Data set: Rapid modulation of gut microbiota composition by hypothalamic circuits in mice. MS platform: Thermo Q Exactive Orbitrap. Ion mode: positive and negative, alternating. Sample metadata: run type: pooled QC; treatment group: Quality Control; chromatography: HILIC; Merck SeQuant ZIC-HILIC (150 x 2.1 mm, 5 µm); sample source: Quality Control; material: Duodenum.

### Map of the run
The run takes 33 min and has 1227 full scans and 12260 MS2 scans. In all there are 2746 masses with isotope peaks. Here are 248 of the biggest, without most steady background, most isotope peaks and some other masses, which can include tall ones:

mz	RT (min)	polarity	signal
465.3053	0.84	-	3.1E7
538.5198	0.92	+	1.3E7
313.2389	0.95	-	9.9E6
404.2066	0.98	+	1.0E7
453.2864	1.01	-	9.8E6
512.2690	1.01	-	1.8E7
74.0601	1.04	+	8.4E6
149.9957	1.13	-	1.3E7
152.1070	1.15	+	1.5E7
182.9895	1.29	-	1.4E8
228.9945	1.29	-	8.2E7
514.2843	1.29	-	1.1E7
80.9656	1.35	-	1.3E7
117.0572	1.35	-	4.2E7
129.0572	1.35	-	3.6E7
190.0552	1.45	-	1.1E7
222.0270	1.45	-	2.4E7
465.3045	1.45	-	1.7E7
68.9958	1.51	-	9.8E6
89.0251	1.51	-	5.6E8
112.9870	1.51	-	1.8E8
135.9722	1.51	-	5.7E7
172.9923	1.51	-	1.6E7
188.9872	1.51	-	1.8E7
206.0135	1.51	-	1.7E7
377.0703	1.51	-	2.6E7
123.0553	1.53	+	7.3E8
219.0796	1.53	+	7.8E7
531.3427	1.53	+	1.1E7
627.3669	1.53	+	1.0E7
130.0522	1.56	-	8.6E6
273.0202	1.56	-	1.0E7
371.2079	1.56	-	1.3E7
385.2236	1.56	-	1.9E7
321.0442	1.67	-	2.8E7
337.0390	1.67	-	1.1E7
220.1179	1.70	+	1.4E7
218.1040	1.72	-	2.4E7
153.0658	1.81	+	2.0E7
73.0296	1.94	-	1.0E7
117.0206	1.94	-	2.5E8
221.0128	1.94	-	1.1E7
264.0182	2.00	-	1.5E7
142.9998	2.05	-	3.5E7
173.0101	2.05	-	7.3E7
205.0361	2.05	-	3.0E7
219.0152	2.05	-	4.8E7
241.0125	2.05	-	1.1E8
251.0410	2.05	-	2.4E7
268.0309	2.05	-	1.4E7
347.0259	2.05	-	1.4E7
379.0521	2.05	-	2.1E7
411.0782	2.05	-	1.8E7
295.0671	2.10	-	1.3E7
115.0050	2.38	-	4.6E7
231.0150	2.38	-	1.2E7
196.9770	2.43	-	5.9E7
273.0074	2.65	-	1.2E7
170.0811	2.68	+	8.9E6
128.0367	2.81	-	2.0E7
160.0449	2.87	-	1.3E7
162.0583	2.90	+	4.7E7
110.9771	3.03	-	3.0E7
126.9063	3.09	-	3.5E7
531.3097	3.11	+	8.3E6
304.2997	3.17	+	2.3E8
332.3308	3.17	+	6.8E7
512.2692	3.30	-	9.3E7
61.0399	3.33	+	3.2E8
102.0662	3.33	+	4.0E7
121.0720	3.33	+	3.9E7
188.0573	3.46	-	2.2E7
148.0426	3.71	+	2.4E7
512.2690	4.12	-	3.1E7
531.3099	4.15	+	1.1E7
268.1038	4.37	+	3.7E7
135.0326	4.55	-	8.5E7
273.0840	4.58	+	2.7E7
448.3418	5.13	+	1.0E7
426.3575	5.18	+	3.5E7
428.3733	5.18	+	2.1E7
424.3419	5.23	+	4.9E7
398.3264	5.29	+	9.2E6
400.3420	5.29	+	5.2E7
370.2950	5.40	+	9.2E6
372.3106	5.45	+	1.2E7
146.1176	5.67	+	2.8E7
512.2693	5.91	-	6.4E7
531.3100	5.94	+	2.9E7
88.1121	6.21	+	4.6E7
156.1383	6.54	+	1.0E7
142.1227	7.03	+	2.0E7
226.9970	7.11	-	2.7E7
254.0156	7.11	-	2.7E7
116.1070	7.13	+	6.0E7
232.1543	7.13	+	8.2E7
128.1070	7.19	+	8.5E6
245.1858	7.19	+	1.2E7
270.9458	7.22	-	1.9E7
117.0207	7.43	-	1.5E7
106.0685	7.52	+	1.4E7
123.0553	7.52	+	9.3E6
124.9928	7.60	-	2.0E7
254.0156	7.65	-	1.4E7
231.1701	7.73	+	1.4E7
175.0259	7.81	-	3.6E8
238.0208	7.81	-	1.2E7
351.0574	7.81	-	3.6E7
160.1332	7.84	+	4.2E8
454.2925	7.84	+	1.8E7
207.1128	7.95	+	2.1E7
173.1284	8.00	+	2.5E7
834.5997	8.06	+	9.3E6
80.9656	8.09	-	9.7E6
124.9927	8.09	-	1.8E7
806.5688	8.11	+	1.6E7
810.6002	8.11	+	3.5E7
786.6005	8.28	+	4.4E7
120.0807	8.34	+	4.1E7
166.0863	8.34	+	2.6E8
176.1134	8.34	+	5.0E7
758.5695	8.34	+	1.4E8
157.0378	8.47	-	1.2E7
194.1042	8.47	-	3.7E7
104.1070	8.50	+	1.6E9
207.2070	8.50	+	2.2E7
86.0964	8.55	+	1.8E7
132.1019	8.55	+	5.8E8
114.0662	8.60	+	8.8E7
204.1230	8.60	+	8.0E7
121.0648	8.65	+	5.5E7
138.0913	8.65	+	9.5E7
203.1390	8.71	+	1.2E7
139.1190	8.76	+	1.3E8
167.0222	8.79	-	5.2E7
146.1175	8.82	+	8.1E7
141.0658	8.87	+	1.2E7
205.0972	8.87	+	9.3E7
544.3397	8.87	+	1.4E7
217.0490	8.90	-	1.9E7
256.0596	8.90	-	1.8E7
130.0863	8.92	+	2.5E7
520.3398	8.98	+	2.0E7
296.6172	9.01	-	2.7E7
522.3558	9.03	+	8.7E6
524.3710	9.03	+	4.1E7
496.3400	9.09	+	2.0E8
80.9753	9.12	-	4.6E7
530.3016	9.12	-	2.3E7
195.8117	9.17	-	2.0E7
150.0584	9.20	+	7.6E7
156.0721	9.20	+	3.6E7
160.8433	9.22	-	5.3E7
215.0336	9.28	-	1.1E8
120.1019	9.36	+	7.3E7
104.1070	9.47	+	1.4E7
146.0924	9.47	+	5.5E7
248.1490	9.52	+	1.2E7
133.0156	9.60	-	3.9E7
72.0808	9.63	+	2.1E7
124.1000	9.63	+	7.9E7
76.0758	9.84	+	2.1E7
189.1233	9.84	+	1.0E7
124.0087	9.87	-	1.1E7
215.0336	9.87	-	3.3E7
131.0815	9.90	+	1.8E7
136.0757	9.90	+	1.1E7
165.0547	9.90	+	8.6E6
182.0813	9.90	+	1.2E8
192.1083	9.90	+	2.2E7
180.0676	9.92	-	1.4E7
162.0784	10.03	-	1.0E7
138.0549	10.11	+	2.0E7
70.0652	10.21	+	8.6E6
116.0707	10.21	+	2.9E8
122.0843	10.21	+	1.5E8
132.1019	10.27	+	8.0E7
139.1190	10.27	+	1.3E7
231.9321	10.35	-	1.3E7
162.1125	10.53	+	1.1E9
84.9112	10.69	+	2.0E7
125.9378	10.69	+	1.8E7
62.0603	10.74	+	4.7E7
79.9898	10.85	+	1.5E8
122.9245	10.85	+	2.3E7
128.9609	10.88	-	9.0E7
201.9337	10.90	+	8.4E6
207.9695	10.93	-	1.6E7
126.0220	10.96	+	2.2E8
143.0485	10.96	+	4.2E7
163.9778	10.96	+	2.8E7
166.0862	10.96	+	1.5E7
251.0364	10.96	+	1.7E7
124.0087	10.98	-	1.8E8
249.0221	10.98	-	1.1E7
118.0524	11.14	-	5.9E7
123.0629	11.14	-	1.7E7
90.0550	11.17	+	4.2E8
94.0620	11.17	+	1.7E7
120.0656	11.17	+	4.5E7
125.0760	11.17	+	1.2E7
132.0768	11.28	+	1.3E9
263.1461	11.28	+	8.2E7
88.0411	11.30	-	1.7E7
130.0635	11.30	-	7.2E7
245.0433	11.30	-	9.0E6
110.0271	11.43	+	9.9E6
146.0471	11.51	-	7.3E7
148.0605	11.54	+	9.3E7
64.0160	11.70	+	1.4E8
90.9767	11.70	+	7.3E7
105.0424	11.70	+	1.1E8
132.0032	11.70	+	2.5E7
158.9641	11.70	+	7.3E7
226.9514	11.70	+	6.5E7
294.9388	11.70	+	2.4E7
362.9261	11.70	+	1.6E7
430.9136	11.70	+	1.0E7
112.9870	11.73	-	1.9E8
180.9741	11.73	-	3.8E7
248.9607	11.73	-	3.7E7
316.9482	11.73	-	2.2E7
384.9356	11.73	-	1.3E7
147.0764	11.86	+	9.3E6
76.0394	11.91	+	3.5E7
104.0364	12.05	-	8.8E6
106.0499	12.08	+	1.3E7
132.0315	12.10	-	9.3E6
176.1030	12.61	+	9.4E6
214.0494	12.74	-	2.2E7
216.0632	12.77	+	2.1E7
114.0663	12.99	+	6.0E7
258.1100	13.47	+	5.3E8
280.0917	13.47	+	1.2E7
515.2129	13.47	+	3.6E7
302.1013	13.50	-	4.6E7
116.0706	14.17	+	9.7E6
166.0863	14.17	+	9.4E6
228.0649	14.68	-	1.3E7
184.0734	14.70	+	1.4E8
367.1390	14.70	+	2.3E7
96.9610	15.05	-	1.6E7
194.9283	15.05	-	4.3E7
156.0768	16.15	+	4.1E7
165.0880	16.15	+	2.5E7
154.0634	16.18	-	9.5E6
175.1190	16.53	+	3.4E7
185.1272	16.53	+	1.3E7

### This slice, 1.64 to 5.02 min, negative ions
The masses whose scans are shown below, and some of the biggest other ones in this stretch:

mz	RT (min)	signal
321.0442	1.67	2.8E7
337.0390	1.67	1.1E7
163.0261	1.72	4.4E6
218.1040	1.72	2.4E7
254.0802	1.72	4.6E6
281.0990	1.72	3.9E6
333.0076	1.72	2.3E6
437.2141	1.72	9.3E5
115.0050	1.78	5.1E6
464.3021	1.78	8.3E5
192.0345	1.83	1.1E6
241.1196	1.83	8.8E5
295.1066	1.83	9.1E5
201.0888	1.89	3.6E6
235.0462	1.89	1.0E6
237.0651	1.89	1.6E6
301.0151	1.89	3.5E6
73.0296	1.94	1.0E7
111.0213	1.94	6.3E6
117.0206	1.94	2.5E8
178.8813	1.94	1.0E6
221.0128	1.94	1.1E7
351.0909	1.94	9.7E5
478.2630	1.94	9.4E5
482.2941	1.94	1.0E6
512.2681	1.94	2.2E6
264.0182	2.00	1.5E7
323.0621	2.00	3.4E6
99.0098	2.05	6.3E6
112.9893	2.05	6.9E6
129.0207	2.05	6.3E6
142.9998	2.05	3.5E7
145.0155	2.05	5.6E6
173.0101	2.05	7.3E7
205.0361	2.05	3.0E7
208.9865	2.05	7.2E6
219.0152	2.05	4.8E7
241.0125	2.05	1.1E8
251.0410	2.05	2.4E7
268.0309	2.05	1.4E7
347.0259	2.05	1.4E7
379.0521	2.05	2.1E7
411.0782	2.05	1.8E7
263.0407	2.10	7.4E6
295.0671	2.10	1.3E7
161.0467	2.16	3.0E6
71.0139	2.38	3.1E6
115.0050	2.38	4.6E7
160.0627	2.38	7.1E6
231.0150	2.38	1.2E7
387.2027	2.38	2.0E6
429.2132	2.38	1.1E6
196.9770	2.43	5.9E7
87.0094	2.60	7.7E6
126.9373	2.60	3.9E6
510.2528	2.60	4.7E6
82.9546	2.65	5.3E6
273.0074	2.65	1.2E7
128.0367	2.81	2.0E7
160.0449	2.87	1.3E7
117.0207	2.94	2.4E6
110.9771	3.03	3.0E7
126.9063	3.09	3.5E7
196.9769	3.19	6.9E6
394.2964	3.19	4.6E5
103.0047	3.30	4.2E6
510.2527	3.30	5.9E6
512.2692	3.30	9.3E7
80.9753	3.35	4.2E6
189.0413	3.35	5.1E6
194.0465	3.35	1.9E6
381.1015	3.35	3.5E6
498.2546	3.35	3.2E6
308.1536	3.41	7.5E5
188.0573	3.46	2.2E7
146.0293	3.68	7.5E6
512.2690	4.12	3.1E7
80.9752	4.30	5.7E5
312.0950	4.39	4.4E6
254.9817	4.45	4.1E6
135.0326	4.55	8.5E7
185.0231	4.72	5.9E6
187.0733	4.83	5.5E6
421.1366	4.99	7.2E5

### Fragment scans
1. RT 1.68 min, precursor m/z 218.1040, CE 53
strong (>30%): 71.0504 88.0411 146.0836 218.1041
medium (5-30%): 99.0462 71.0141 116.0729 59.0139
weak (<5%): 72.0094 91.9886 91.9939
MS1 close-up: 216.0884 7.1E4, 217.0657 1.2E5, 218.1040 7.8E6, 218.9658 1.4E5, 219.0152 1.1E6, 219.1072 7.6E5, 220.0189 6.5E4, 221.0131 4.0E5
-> pantothenic acid, C9H17NO5, [M-H]-, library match (level 2). SMILES CC(C)(CO)C(O)C(=O)NCCC(=O)O.
Peaks: 59.0139 C2H3O2- acetate or sugar cross-ring ion; 71.0141 C3H3O2-; 71.0504 C4H7O- (piece *C(C)(C)CO); 72.0094 C2H2NO2-; 88.0411 C3H6NO2-; 99.0462 C5H7O2-; 218.1041 precursor

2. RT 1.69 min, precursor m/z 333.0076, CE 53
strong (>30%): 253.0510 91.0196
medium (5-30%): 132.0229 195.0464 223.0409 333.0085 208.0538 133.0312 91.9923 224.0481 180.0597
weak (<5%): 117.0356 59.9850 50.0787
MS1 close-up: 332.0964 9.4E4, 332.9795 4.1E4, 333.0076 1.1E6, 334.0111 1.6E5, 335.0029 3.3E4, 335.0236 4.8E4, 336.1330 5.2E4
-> Likely formula C15H10O7S ([M-H]-, ion C15H9O7S-). Likely class: Isoflavonoids.
Possible structures for C15H10O7S [M-H]- (probability): [3-(4-hydroxyphenyl)-4-oxochromen-7-yl] hydrogen sulfate, O=c1c(-c2ccc(O)cc2)coc2cc(OS(=O)(=O)O)ccc12 0.06; Daidzein 4'-sulfate, O=c1c(-c2ccc(OS(=O)(=O)O)cc2)coc2cc(O)ccc12 0.06; something else 0.88
Peaks: 117.0356 C8H5O-; 195.0464 C13H7O2-; 208.0538 C14H8O2-•; 253.0510 C15H9O4- (SO3 lost); 333.0085 precursor

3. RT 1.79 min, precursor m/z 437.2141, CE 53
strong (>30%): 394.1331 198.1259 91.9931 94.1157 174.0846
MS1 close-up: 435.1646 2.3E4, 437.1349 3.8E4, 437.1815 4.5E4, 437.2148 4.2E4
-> Ion formula C18H33N2O10-; adduct and structure open. This scan alone may not settle the call. Some main peaks are unassigned, so the spectrum may be mixed. The spectrum may be mixed.

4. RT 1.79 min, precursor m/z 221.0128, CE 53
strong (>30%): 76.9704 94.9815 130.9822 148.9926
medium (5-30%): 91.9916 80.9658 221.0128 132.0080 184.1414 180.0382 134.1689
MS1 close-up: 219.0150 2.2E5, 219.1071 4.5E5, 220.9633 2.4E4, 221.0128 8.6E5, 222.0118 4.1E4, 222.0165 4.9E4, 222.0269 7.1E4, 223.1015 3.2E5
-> Likely inorganic or metal-containing ion.

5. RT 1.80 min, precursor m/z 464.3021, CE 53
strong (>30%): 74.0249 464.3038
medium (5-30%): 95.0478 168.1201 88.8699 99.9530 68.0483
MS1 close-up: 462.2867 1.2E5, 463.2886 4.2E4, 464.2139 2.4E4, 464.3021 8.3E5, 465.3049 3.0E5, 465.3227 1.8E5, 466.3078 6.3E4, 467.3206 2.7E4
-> Best ion formula, uncertain: C26H42NO6-. Likely class: Steroids and steroid derivatives.
Possible structures for C26H43NO6 [M-H]- (probability): CC(CCC(=O)NCC(=O)O)C1CCC2C3CC(O)C4CC(O)CCC4(C)C3CC(O)C12C 0.22; something else 0.78
Peaks: 74.0249 C2H4NO2-; 464.3038 precursor

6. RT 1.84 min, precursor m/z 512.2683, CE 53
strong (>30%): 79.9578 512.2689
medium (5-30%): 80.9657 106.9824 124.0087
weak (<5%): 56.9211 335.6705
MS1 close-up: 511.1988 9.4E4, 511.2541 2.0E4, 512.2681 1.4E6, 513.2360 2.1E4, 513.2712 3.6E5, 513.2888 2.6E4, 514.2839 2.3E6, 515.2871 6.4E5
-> Likely formula C26H43NO7S ([M-H]-, ion C26H42NO7S-). Likely class: Steroids and steroid derivatives.
Possible structures for C26H43NO7S [M-H]- (probability): CC(C=CC(=O)NCCS(=O)(=O)O)C1CCC2C3C(O)C(O)C4CC(O)CCC4(C)C3CCC12C 0.09; CC(CCC(=O)NCCS(=O)(=O)O)C1CCC2C3C(O)C=C4CC(O)CCC4(C)C3CC(O)C12C (in silico) 0.04; something else 0.87
Peaks: 80.9657 HO3S-; 512.2689 precursor

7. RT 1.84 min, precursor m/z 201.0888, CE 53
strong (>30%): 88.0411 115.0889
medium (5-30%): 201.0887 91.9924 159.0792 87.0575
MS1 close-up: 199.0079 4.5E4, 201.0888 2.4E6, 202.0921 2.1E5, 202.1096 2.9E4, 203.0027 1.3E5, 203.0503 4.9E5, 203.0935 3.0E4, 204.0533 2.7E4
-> [M-H]- of C8H14N2O4; probably 2-[[(2S)-2-acetamidopropanoyl]amino]propanoic acid, CC(=O)NC(C)C(=O)NC(C)C(=O)O or a near isomer. Likely class: Carboxylic acids and derivatives.
Peaks: 87.0575 C3H7N2O-; 88.0411 C3H6NO2-; 201.0887 precursor

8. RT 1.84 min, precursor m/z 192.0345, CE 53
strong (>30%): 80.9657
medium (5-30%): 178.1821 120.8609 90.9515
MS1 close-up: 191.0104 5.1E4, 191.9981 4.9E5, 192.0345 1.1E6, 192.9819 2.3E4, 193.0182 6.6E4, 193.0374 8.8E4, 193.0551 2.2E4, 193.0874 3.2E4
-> Likely inorganic or metal-containing ion.

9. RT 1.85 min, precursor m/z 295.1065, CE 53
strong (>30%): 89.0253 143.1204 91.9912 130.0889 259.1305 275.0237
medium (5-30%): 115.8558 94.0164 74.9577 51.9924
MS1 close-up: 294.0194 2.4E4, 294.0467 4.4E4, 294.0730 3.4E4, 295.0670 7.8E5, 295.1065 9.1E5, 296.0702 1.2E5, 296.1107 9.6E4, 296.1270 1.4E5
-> Likely formula C11H20N2O5 ([M+Cl]-, ion C11H20ClN2O5-).

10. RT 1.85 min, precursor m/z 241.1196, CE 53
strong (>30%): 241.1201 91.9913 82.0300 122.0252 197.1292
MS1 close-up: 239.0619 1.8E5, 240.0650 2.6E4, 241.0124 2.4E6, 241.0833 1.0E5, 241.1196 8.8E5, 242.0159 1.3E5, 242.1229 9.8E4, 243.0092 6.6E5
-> Likely formula C11H18N2O4 ([M-H]-, ion C11H17N2O4-). This scan alone may not settle the call. The spectrum may be mixed.
Possible structures for C11H18N2O4 [M-H]- (probability): Pyroglutamylleucine, CC(C)CC(NC(=O)C1CCC(=O)N1)C(=O)O 0.17; PyroglutamylIsoleucine, CCC(C)C(NC(=O)C1CCC(=O)N1)C(=O)O 0.04; something else 0.79
Peaks: 82.0300 C4H4NO-; 122.0252 C6H4NO2-; 197.1292 C10H17N2O2- (CO2 lost); 241.1201 precursor

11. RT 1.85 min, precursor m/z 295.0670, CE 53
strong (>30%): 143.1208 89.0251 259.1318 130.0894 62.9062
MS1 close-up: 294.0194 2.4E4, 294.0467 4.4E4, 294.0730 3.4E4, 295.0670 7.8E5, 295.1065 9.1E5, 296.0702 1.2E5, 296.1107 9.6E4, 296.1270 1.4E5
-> Best ion formula, uncertain: C10H15O10-. This scan alone may not settle the call. Some main peaks are unassigned, so the spectrum may be mixed. The spectrum may be mixed.

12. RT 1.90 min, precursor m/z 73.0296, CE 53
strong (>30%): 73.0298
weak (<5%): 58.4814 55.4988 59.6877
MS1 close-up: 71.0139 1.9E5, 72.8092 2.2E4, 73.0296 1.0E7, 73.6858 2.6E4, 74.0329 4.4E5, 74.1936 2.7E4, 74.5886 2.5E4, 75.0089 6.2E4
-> Best ion formula, uncertain: C3H5O2-. This scan alone may not settle the call.

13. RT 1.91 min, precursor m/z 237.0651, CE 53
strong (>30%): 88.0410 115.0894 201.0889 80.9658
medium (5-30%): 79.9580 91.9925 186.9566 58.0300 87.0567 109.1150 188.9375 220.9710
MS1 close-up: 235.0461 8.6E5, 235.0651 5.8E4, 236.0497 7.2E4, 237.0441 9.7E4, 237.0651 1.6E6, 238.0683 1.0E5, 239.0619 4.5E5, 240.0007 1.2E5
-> Comes out with scan 7, and the two masses fit one molecule, C8H14N2O4, as [M-H]- there and [M+Cl]- here. [M+Cl]- of C8H14N2O4; probably 2-[[(2S)-2-acetamidopropanoyl]amino]propanoic acid, CC(=O)NC(C)C(=O)NC(C)C(=O)O or a near isomer. Some main peaks are unassigned, so the spectrum may be mixed.

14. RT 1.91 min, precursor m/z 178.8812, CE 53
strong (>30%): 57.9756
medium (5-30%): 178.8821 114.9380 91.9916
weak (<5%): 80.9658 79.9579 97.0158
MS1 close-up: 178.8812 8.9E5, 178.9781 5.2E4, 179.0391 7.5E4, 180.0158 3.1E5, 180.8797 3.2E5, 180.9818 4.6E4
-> Likely inorganic or metal-containing ion.

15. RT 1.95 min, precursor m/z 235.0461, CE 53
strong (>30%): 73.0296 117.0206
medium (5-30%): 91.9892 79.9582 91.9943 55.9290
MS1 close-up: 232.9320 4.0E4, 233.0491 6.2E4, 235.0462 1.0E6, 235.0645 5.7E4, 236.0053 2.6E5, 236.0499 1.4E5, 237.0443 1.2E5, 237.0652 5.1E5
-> Ion formula C8H11O8-; adduct and structure open.

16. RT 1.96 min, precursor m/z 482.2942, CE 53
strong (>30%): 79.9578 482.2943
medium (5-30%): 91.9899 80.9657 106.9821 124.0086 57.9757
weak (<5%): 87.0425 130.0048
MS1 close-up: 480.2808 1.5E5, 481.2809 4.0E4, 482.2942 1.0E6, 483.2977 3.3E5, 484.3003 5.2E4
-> Likely formula C26H45NO5S ([M-H]-, ion C26H44NO5S-). Likely class: Steroids and steroid derivatives.
Possible structures for C26H45NO5S [M-H]- (probability): CC(CCC(=O)O)C1CCC2C3CCC4CC(NCCS(=O)(=O)O)CCC4(C)C3CCC12C 0.16; CC(CCC(=O)NCCS(=O)(=O)O)C1CCC2C3C(O)CC4CCCCC4(C)C3CCC12C 0.12; Taurolithocholic acid, CC(CCC(=O)NCCS(=O)(=O)O)C1CCC2C3CCC4CC(O)CCC4(C)C3CCC12C 0.05; something else 0.67
Peaks: 57.9757 CNS-; 80.9657 HO3S-; 482.2943 precursor

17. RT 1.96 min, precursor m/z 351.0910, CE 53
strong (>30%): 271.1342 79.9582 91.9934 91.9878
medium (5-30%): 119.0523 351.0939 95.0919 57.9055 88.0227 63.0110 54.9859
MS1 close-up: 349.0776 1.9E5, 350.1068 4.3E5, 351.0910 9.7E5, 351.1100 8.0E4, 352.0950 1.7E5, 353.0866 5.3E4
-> Likely formula C17H20O6S ([M-H]-, ion C17H19O6S-). This scan alone may not settle the call.
Peaks: 271.1342 C17H19O3- (SO3 lost); 351.0939 precursor

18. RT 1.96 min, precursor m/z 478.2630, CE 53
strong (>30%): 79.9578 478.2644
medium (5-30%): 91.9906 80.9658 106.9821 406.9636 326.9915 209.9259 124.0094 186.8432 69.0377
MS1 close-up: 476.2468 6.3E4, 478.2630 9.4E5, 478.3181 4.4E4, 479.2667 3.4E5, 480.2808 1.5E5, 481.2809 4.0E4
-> Ranked ion formulas (unconfirmed): C26H40NO5S-, score 0.25. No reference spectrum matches.

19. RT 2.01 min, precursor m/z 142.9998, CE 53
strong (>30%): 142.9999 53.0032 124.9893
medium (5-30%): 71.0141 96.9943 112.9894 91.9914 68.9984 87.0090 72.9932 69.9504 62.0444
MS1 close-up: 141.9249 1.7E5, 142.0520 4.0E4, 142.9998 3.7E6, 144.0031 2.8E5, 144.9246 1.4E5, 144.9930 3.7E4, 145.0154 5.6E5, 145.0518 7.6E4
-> Losses from the precursor: H2O to 124.9893, CH2O to 112.9894, CH2O2 to 96.9943, C2H2O3 to 68.9984. Low-mass fragments fit 87.0090 C3H3O3-, 72.9932 C2HO3-, 71.0141 C3H3O2-. No formula scored well. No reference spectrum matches.

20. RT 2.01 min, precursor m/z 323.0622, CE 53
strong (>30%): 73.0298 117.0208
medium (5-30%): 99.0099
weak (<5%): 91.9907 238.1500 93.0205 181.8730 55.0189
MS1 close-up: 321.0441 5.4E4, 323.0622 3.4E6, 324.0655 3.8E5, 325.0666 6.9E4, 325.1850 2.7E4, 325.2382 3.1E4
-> Best ion formula, uncertain: C11H15O11-. Another ion of the same compound would help confirm this.
Peaks: 73.0298 C3H5O2-

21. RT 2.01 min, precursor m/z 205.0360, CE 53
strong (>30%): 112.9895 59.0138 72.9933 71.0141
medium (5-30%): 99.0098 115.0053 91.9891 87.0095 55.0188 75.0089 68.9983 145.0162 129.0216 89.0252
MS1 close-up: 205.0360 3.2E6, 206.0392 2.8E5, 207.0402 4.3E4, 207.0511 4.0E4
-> Likely formula C7H10O7 ([M-H]-, ion C7H9O7-).
Peaks: 55.0188 C3H3O-; 59.0138 C2H3O2-; 68.9983 C3HO2-; 71.0141 C3H3O2-; 72.9933 C2HO3-; 75.0089 C2H3O3-; 87.0095 C3H3O3-; 89.0252 C3H5O3-; 99.0098 C4H3O3-

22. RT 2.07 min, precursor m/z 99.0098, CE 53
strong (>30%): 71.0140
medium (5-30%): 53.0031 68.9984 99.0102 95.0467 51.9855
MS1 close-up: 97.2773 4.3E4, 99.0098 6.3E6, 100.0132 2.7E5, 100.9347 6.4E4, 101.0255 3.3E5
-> Elutes with scan 21, which has this ion among its fragments, so it may be a piece formed before the scan. Without that clue: Losses from the precursor: CO to 71.0140, CH2O to 68.9984. Low-mass fragments fit 71.0140 C3H3O2-. No formula scored well. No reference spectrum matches.

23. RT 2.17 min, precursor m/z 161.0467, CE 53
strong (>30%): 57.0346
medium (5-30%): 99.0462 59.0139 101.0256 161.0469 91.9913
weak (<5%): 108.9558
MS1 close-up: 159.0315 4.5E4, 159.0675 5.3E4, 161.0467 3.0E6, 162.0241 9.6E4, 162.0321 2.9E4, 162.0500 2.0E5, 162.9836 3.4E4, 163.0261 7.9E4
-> Ion formula C6H9O5-; adduct and structure open.
Peaks: 57.0346 C3H5O-; 59.0139 C2H3O2-; 99.0462 C5H7O2- (CH2O3 lost); 161.0469 precursor

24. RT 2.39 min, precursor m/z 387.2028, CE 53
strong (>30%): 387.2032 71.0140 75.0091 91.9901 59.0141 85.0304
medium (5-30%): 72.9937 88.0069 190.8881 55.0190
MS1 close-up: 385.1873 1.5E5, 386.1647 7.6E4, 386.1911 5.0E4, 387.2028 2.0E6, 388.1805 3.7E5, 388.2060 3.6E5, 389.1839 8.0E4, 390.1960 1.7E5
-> Likely formula C19H32O8 ([M-H]-, ion C19H31O8-).
Peaks: 55.0190 C3H3O-; 59.0141 C2H3O2-; 71.0140 C3H3O2-; 72.9937 C2HO3-; 75.0091 C2H3O3-; 85.0304 C4H5O2-; 387.2032 precursor

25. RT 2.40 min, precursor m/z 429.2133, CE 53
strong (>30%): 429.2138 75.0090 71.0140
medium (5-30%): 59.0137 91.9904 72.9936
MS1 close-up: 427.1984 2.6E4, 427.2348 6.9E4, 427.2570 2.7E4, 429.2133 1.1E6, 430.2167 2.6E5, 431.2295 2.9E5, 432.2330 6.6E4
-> Best ion formula, uncertain: C21H33O9-.
Peaks: 59.0137 C2H3O2-; 71.0140 C3H3O2-; 72.9936 C2HO3-; 75.0090 C2H3O3-; 429.2138 precursor

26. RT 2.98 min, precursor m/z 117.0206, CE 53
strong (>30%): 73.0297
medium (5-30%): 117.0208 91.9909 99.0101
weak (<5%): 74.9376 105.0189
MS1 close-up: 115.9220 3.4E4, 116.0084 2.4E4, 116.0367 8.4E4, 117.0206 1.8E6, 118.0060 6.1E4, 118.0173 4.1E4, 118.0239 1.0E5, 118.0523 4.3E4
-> Losses from the precursor: CO2 to 73.0297. Low-mass fragments fit 73.0297 C3H5O2-. No formula scored well. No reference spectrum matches.

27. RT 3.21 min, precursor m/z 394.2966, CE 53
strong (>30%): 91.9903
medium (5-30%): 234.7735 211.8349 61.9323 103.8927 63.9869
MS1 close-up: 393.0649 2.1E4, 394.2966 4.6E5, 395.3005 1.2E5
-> Ranked ion formulas (unconfirmed): C23H40NO4-, score 0.15. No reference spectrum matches.

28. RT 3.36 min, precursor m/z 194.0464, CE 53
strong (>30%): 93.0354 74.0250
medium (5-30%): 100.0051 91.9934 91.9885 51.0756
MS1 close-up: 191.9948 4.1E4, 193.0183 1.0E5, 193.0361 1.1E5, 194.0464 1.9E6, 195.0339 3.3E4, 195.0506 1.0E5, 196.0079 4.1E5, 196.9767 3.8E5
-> Ion formula C9H8NO4-; adduct and structure open. Likely class: Carboxylic acids and derivatives.
Peaks: 74.0250 C2H4NO2-; 93.0354 C6H5O-

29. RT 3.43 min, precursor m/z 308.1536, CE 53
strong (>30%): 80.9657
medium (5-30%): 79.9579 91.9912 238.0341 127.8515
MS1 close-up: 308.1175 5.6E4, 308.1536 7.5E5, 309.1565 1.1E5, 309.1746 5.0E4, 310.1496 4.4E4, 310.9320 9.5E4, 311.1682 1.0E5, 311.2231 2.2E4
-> Likely formula C13H27NO5S ([M-H]-, ion C13H26NO5S-).
Peaks: 80.9657 HO3S-

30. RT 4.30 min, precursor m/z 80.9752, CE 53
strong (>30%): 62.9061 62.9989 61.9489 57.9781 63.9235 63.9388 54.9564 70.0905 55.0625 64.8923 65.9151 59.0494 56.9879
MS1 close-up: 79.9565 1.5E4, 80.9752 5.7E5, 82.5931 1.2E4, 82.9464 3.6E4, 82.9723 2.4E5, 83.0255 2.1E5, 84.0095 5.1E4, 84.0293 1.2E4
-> Likely inorganic or metal-containing ion.

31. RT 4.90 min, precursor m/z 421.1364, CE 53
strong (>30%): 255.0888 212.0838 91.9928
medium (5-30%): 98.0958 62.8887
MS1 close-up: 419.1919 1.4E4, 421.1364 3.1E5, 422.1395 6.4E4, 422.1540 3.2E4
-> Ion formula C18H21N4O8-; adduct and structure open. Likely class: Pteridines and derivatives.
Peaks: 212.0838 C12H10N3O-; 255.0888 C13H11N4O2-

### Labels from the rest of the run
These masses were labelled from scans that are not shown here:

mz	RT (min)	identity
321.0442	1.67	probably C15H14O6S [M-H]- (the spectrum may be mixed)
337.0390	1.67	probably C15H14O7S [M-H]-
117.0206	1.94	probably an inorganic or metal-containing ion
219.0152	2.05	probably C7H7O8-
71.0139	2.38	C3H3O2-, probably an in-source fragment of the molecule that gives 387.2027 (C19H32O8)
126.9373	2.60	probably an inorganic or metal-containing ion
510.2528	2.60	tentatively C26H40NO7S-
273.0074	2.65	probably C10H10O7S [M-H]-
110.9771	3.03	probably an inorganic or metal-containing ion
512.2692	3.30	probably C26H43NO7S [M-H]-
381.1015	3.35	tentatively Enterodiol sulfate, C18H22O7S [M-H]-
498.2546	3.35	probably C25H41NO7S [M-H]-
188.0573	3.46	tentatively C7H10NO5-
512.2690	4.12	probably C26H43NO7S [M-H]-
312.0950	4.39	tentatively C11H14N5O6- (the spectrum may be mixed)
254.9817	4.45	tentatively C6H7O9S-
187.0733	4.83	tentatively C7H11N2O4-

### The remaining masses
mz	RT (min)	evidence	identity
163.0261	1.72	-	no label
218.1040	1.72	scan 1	putatively pantothenic acid, C9H17NO5 [M-H]-
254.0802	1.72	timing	probably [M+Cl]- of the molecule that gives 218.1040 (putatively pantothenic acid)
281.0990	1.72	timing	probably [M+NO3]- of the molecule that gives 218.1040 (putatively pantothenic acid)
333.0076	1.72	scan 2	probably C15H10O7S [M-H]-
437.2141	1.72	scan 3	probably C18H33N2O10- (the spectrum may be mixed)
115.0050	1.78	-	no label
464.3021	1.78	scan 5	tentatively C26H42NO6-
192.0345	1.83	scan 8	probably an inorganic or metal-containing ion
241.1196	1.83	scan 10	probably C11H18N2O4 [M-H]- (the spectrum may be mixed)
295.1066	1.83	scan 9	probably C11H20N2O5 [M+Cl]-
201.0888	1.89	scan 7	likely 2-[[(2S)-2-acetamidopropanoyl]amino]propanoic acid or an isomer, C8H14N2O4 [M-H]-
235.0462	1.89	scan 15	probably C8H11O8-
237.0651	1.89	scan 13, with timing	probably [M+Cl]- of the molecule that gives 201.0888 (C8H14N2O4)
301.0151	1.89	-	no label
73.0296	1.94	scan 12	tentatively C3H5O2-
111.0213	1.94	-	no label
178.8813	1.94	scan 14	probably an inorganic or metal-containing ion
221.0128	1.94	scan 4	probably an inorganic or metal-containing ion
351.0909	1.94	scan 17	probably C17H20O6S [M-H]-
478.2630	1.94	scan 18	no label
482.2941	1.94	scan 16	probably C26H45NO5S [M-H]-
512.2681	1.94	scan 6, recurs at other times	probably C26H43NO7S [M-H]- (perhaps background, or a peak's tail)
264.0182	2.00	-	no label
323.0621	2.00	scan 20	tentatively C11H15O11-
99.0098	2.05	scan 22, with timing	probably an in-source fragment of the molecule that gives 205.0361 (C7H10O7)
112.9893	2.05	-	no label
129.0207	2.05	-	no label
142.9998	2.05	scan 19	no label
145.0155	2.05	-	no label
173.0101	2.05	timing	probably [M-H]- of the molecule that gives 219.0152 (C6H6O6)
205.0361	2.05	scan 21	probably C7H10O7 [M-H]-
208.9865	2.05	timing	probably [M+Cl]- of the molecule that gives 219.0152 (C6H6O6)
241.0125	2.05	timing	probably [M+Cl]- of the molecule that gives 205.0361 (C7H10O7)
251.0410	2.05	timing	probably [M+HCOO]- of the molecule that gives 205.0361 (C7H10O7)
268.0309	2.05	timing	probably [M+NO3]- of the molecule that gives 205.0361 (C7H10O7)
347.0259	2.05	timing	probably [2M-H]- of the molecule that gives 219.0152 (C6H6O6)
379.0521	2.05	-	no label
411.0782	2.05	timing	probably [2M-H]- of the molecule that gives 205.0361 (C7H10O7)
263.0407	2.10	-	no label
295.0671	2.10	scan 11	tentatively C10H15O10- (the spectrum may be mixed)
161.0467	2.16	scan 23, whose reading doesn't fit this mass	no label
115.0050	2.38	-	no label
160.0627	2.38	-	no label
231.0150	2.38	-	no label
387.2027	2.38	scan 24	probably C19H32O8 [M-H]-
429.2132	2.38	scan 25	tentatively C21H33O9-
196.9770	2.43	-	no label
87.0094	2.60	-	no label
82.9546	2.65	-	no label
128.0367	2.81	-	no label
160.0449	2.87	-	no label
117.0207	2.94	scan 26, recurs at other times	no label (perhaps background, or a peak's tail)
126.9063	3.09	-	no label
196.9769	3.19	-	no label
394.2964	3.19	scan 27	no label
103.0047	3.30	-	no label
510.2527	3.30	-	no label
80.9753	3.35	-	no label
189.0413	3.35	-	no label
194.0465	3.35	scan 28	C9H8NO4-
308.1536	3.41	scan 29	probably C13H27NO5S [M-H]-
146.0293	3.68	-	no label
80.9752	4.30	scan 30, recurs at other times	probably an inorganic or metal-containing ion (perhaps background, or a peak's tail)
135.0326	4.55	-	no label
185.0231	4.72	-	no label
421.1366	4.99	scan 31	C18H21N4O8-

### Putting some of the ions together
- At 1.72 min, 3 masses probably come from one molecule, putatively pantothenic acid (C9H17NO5): 218.1040 [M-H]-, 254.0802 [M+Cl]- and 281.0990 [M+NO3]-.
- At 1.89 min, 2 masses probably come from one molecule, likely 2-[[(2S)-2-acetamidopropanoyl]amino]propanoic acid or an isomer (C8H14N2O4): 201.0888 [M-H]- and 237.0651 [M+Cl]-.
- At 2.05 min, 6 masses probably come from one molecule, C7H10O7: 205.0361 [M-H]-, 251.0410 [M+HCOO]-, 241.0125 [M+Cl]-, 268.0309 [M+NO3]-, 411.0782 [2M-H]- and 99.0098 fragment.
- At 2.05 min, 4 masses probably come from one molecule, C6H6O6: 219.0152 [M+HCOO]-, 173.0101 [M-H]-, 208.9865 [M+Cl]- and 347.0259 [2M-H]-.
- At 2.38 min, 2 masses probably come from one molecule, C19H32O8: 387.2027 [M-H]- and 71.0139 fragment.